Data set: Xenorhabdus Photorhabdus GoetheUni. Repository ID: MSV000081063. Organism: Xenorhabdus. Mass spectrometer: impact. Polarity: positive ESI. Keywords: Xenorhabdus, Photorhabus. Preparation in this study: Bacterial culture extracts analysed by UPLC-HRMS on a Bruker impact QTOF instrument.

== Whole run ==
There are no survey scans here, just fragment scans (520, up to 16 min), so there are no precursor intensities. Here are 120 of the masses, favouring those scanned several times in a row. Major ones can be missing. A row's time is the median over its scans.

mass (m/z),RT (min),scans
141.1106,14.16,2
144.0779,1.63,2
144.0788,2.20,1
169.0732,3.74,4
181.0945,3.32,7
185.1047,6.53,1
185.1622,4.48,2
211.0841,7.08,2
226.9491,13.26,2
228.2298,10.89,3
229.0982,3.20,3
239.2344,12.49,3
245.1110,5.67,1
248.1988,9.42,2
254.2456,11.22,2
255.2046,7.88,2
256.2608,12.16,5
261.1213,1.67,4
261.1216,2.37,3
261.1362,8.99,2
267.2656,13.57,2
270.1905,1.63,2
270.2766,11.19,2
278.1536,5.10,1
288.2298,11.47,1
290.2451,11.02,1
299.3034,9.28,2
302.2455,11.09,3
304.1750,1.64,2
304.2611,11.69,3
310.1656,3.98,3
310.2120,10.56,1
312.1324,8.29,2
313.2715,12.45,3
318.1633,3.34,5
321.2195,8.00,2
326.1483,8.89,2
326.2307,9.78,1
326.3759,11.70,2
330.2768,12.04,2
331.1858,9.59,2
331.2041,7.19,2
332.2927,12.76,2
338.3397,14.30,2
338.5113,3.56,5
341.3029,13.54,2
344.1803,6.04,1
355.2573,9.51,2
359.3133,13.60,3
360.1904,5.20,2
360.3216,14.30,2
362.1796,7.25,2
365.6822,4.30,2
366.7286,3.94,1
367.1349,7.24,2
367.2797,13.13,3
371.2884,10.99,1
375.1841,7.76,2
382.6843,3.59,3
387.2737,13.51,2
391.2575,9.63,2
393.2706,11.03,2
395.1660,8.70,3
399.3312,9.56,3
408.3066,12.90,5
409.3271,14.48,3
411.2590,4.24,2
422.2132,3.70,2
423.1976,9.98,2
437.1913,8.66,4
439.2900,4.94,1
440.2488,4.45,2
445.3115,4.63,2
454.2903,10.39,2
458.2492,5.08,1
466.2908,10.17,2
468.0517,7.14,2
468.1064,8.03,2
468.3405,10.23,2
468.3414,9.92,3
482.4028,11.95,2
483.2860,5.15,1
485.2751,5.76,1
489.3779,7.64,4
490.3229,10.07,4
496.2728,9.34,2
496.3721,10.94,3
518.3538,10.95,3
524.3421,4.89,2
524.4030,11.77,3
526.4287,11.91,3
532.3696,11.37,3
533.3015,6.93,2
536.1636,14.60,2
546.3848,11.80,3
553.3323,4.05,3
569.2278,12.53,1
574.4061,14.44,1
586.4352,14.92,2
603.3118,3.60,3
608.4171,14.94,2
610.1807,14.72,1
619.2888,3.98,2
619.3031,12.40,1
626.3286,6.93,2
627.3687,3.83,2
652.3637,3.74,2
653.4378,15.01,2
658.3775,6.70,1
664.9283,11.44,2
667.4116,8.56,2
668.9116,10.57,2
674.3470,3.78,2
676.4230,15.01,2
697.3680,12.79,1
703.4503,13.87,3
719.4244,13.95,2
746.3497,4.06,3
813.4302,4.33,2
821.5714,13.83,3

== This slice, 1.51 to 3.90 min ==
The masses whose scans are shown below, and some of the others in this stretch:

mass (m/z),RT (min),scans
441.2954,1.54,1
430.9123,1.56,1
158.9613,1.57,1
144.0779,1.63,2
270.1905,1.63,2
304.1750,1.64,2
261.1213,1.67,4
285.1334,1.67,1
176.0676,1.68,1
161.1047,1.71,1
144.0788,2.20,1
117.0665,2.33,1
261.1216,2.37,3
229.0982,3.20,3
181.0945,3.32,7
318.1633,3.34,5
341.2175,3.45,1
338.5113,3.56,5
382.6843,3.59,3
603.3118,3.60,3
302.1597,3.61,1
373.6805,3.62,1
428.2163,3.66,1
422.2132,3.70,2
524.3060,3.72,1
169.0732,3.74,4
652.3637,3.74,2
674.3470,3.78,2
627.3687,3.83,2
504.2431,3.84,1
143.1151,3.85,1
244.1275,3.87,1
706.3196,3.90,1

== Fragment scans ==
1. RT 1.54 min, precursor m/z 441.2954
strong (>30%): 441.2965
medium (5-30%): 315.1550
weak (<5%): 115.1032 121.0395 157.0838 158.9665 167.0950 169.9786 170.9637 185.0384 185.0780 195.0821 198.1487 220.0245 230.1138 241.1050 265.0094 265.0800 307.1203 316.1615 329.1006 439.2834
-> Best ion formula, uncertain: C26H42NaO4+. (p = 0.67).
Chance of each structure for C26H42O4 [M+Na]+: Diisononyl phthalate, CC(C)CCCCCCOC(=O)c1ccccc1C(=O)OCCCCCCC(C)C (0.26); bis(2-ethylheptyl) benzene-1,2-dicarboxylate, CCCCCC(CC)COC(=O)c1ccccc1C(=O)OCC(CC)CCCCC (0.06); not listed (0.68)
Peaks: m/z 157.0838 C8H13O3+; m/z 185.0780 C9H13O4+; m/z 315.1550 C17H24NaO4+; m/z 316.1615 C17H25NaO4+•; m/z 441.2965 precursor

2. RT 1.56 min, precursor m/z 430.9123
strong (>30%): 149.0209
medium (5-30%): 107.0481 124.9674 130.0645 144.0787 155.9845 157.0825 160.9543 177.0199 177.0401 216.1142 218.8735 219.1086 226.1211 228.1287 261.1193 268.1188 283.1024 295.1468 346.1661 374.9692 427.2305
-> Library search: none. No confident formula. Low-mass fragments fit 144.0787 C10H10N+, 130.0645 C9H8N+. Often a marker: 130.0645 (indole methylene); isomers are possible.

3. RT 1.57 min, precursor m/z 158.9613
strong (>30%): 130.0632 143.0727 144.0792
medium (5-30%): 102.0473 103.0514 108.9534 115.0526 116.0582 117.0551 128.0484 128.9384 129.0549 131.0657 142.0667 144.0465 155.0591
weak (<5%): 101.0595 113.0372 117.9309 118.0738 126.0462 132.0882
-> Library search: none. No confident formula.

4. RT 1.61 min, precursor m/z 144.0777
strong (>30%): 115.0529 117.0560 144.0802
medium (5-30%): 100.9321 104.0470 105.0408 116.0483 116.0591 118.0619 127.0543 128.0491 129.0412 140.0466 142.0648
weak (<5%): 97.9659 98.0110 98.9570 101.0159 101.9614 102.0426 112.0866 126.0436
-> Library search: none. No confident formula. Low-mass fragments fit 116.0483 C8H6N+, 115.0529 C9H7+.

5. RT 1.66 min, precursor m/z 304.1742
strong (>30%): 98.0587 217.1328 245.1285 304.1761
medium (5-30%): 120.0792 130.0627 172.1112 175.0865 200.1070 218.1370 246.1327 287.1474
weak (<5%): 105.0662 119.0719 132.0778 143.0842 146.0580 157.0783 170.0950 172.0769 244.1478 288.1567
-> The ion is C15H22N5O2+.

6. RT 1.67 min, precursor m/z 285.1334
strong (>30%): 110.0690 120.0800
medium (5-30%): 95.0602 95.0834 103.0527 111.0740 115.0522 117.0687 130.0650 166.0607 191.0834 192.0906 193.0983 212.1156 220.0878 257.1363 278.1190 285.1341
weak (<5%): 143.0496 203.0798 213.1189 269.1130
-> Best ion formula, uncertain: C15H17N4O2+. A better scan would help confirm this. Some main peaks are unassigned, so the spectrum may be mixed.

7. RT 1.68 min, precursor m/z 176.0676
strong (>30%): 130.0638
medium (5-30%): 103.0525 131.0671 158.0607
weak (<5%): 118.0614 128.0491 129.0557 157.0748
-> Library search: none. No confident formula. Low-mass fragments fit 130.0638 C9H8N+, 103.0525 C8H7+. Often a marker: 130.0638 (indole methylene); isomers are possible.

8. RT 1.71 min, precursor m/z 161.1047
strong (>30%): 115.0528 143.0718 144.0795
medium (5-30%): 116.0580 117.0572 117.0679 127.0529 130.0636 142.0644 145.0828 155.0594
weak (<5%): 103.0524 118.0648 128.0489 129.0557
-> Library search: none. No confident formula. Low-mass fragments fit 144.0795 C10H10N+, 130.0636 C9H8N+, 115.0528 C9H7+.

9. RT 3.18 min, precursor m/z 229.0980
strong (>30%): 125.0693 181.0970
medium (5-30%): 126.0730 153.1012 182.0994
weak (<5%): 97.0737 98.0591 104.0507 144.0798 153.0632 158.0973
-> Best ion formula, uncertain: C10H17N2O2S+. The call may need more than this one scan. (p = 0.78).
Chance of each structure for C10H16N2O2S [M+H]+: cyclo(methionylpropyl), CSCCC1NC(=O)C2CCCN2C1=O (0.30); not listed (0.70)
Peaks: m/z 125.0693 C6H9N2O+; m/z 153.1012 C8H13N2O+ (C2H4OS lost)

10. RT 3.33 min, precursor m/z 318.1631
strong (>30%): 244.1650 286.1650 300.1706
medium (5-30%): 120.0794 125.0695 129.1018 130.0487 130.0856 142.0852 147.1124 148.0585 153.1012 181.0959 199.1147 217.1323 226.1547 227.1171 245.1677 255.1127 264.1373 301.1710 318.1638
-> Best ion formula, uncertain: C13H24N3O6+. The call may need more than this one scan.

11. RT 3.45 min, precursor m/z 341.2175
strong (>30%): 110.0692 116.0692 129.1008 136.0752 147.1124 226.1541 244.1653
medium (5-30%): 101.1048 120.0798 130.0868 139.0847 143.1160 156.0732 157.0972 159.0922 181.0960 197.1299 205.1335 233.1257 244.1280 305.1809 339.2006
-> [M+H]+ of C16H28N4O4; a weak lead is prolylprolyllysine, NCCCCC(NC(=O)C1CCCN1C(=O)C1CCCN1)C(=O)O or something close to it. A better scan would help confirm this. (p = 0.55).
Chance of each structure for C16H28N4O4 [M+H]+: prolylprolyllysine, NCCCCC(NC(=O)C1CCCN1C(=O)C1CCCN1)C(=O)O (0.06); Pro-Lys-Pro, NCCCCC(NC(=O)C1CCCN1)C(=O)N1CCCC1C(=O)O (0.05); not listed (0.89)
Peaks: m/z 110.0692 C5H8N3+; m/z 116.0692 C5H10NO2+; m/z 120.0798 C8H10N+; m/z 129.1008 C6H13N2O+; m/z 136.0752 C8H10NO+; m/z 139.0847 C7H11N2O+; m/z 143.1160 C7H15N2O+; m/z 147.1124 C6H15N2O2+; m/z 181.0960 C9H13N2O2+; m/z 233.1257 C13H17N2O2+; m/z 244.1280 C10H18N3O4+ (C6H11N lost)

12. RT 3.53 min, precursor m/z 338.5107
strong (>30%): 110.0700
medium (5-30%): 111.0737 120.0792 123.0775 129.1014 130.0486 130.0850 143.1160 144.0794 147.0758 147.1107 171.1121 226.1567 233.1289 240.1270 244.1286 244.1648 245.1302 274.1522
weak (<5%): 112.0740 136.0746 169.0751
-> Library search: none. No confident formula. Low-mass fragments fit 130.0486 C5H8NO3+, 129.1014 C6H13N2O+, 120.0792 C8H10N+, 110.0700 C5H8N3+. Often a marker: 120.0792 (phenylalanine immonium), 110.0700 (histidine immonium); isomers are possible.

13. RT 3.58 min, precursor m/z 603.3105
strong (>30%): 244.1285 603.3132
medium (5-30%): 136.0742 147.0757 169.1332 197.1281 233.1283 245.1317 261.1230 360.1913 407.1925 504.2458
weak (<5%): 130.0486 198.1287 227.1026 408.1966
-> Likely CC(C)C(N)C(=O)N1CCCC1C(=O)NC(Cc1ccc(O)cc1)C(=O)N1CCCC1C(=O)NC(CCC(N)=O)C(=O)O or a close isomer (C29H42N6O8, [M+H]+). (p = 0.78).
Peaks: m/z 136.0742 C8H10NO+; m/z 147.0757 C5H11N2O3+; m/z 360.1913 C24H26NO2+; m/z 407.1925 C24H27N2O4+; m/z 603.3132 precursor

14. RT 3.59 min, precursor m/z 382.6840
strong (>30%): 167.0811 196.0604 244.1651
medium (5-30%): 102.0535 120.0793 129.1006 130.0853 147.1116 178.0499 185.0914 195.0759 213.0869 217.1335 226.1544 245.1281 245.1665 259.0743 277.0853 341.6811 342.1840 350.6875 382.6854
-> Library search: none. No confident formula. Low-mass fragments fit 130.0853 C6H12NO2+, 120.0793 C8H10N+, 102.0535 C4H8NO2+.

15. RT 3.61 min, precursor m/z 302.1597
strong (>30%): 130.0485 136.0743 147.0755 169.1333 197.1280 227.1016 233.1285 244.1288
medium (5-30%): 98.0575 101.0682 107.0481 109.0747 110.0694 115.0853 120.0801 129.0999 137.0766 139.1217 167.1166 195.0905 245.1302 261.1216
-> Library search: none. No confident formula. Low-mass fragments fit 167.1166 C9H15N2O+, 139.1217 C8H15N2+, 130.0485 C5H8NO3+, 120.0801 C8H10N+, 115.0853 C5H11N2O+, 110.0694 C5H8N3+, 109.0747 C6H9N2+. Often a marker: 120.0801 (phenylalanine immonium), 110.0694 (histidine immonium); isomers are possible.

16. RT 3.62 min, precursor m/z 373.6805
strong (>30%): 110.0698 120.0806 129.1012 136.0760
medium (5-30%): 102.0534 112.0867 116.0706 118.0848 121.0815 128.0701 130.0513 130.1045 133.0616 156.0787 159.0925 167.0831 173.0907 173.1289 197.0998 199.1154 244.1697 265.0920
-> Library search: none. No confident formula. Low-mass fragments fit 156.0787 C11H10N+, 128.0701 C6H10NO2+, 120.0806 C8H10N+, 118.0848 C5H12NO2+, 110.0698 C5H8N3+, 102.0534 C4H8NO2+. Often a marker: 120.0806 (phenylalanine immonium), 110.0698 (histidine immonium); isomers are possible.

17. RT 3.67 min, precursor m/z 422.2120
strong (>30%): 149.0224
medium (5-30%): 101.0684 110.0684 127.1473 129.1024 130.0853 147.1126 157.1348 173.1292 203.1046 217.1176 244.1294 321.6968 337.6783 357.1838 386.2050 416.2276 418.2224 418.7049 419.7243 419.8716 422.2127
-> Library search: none. No confident formula. Low-mass fragments fit 130.0853 C6H12NO2+, 127.1473 C9H19+.

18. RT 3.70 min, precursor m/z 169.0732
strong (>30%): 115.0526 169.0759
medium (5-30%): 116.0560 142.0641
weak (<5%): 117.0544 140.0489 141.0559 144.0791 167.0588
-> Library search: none. No confident formula. Low-mass fragments fit 142.0641 C10H8N+, 115.0526 C9H7+.

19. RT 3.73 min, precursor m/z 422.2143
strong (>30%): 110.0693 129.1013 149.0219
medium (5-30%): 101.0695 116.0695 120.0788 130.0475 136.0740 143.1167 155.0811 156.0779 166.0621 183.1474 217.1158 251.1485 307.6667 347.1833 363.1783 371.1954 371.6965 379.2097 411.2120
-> Best ion formula, uncertain: C22H32NO7+.

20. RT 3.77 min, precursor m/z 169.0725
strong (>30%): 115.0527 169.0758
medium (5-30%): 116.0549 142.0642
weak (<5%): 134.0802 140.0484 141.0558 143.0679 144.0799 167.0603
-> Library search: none. No confident formula. Low-mass fragments fit 115.0527 C9H7+.

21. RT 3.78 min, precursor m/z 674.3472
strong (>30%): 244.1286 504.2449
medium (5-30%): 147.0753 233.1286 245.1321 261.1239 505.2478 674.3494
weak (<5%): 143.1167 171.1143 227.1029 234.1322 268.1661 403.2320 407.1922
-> [M+H]+ of C32H47N7O9; a weak lead is CC(N)C(=O)NC(C(=O)N1CCCC1C(=O)NC(Cc1ccc(O)cc1)C(=O)N1CCCC1C(=O)NC(CCC(N)=O)C(=O)O)C(C)C or something close to it. (p = 0.51).
Peaks: m/z 147.0753 C5H11N2O3+; m/z 244.1286 C11H14N7+; m/z 261.1239 C19H17O+; m/z 268.1661 C18H22NO+; m/z 407.1922 C24H27N2O4+; m/z 504.2449 C29H34N3O5+; m/z 674.3494 precursor

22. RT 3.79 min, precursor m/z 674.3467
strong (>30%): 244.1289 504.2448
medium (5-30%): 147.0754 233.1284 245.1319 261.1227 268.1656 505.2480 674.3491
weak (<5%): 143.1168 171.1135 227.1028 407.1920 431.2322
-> [M+H]+ of C32H47N7O9; a weak lead is CC(N)C(=O)NC(C(=O)N1CCCC1C(=O)NC(Cc1ccc(O)cc1)C(=O)N1CCCC1C(=O)NC(CCC(N)=O)C(=O)O)C(C)C or something close to it. (p = 0.51).
Peaks: m/z 147.0754 C5H11N2O3+; m/z 244.1289 C11H14N7+; m/z 407.1920 C24H27N2O4+; m/z 504.2448 C29H34N3O5+; m/z 674.3491 precursor

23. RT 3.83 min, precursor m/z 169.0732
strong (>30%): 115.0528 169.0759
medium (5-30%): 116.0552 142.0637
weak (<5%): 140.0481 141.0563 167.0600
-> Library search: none. No confident formula. Low-mass fragments fit 142.0637 C10H8N+, 115.0528 C9H7+.

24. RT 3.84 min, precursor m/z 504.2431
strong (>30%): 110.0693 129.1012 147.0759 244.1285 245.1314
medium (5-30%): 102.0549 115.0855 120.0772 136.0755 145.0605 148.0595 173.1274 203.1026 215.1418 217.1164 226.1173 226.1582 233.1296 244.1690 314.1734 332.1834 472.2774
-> C24H34N5O7+; most likely C24H33N5O7 as [M+H]+. No structure assigned. A better scan would help confirm this. (p = 0.86).
Chance of each structure for C24H33N5O7 [M+H]+: NC(=O)CCC(NC(=O)C1CCCN1C(=O)C(Cc1ccc(O)cc1)NC(=O)C1CCCN1)C(=O)O (in silico) (0.17); not listed (0.83)
Peaks: m/z 102.0549 C4H8NO2+; m/z 110.0693 C5H8N3+; m/z 115.0855 C5H11N2O+; m/z 129.1012 C6H13N2O+; m/z 147.0759 C5H11N2O3+; m/z 173.1274 C8H17N2O2+; m/z 203.1026 C11H13N3O+•; m/z 215.1418 C15H19O+; m/z 217.1164 C9H17N2O4+; m/z 226.1173 C10H16N3O3+; m/z 226.1582 C16H20N+; m/z 233.1296 C18H17+; m/z 314.1734 C19H24NO3+; m/z 332.1834 C19H26NO4+

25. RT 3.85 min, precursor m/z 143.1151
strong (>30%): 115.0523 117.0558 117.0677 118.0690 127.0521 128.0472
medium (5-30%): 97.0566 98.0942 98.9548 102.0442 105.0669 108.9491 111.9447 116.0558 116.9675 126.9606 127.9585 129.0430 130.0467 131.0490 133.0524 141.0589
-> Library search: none. No confident formula. Losses from the precursor: CH3NO to 98.0942.

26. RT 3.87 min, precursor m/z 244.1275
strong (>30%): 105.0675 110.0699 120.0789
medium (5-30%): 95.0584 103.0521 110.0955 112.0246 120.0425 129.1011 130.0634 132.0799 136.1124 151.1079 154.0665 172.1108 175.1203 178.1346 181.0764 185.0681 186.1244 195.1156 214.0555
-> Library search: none. No confident formula. Low-mass fragments fit 120.0789 C8H10N+, 110.0955 C7H12N+, 110.0699 C5H8N3+. Often a marker: 120.0789 (phenylalanine immonium), 110.0699 (histidine immonium); isomers are possible.

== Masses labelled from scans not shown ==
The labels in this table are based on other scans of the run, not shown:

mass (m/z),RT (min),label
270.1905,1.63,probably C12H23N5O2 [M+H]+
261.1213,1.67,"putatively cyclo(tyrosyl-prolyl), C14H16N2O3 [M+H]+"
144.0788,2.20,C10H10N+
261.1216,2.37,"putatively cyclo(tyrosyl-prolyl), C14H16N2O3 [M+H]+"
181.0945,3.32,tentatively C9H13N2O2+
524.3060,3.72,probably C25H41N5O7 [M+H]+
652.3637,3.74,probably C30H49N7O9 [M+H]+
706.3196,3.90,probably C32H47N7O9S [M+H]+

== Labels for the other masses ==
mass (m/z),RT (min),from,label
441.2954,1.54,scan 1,tentatively C26H42NaO4+
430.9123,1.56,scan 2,unassigned
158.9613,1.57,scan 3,unassigned
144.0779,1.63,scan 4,unassigned
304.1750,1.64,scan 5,probably C15H22N5O2+
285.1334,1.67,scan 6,tentatively C15H17N4O2+ (the spectrum may be mixed)
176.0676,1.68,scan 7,unassigned
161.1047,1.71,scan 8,unassigned
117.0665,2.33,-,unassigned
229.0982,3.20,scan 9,tentatively C10H17N2O2S+
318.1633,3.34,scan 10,tentatively C13H24N3O6+
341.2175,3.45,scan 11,"tentatively prolylprolyllysine or an isomer, C16H28N4O4 [M+H]+"
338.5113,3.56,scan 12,unassigned
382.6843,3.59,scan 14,unassigned
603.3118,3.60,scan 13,"likely CC(C)C(N)C(=O)N1CCCC1C(=O)NC(Cc1ccc(O)cc1)C(=O)N1CCCC1C(=O)NC(CCC(N)=O)C(=O)O or an isomer, C29H42N6O8 [M+H]+"
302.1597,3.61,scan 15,unassigned
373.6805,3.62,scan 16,unassigned
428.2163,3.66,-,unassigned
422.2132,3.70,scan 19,tentatively C22H32NO7+
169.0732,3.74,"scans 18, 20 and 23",unassigned
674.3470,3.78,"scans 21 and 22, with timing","tentatively CC(N)C(=O)NC(C(=O)N1CCCC1C(=O)NC(Cc1ccc(O)cc1)C(=O)N1CCCC1C(=O)NC(CCC(N)=O)C(=O)O)C(C)C or an isomer, C32H47N7O9 [M+H]+, though it may just be [M+Na]+ of the molecule that gives 652.3637 (C30H49N7O9)"
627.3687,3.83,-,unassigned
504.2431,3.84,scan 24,probably C24H33N5O7 [M+H]+
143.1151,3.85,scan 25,unassigned
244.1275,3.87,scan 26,unassigned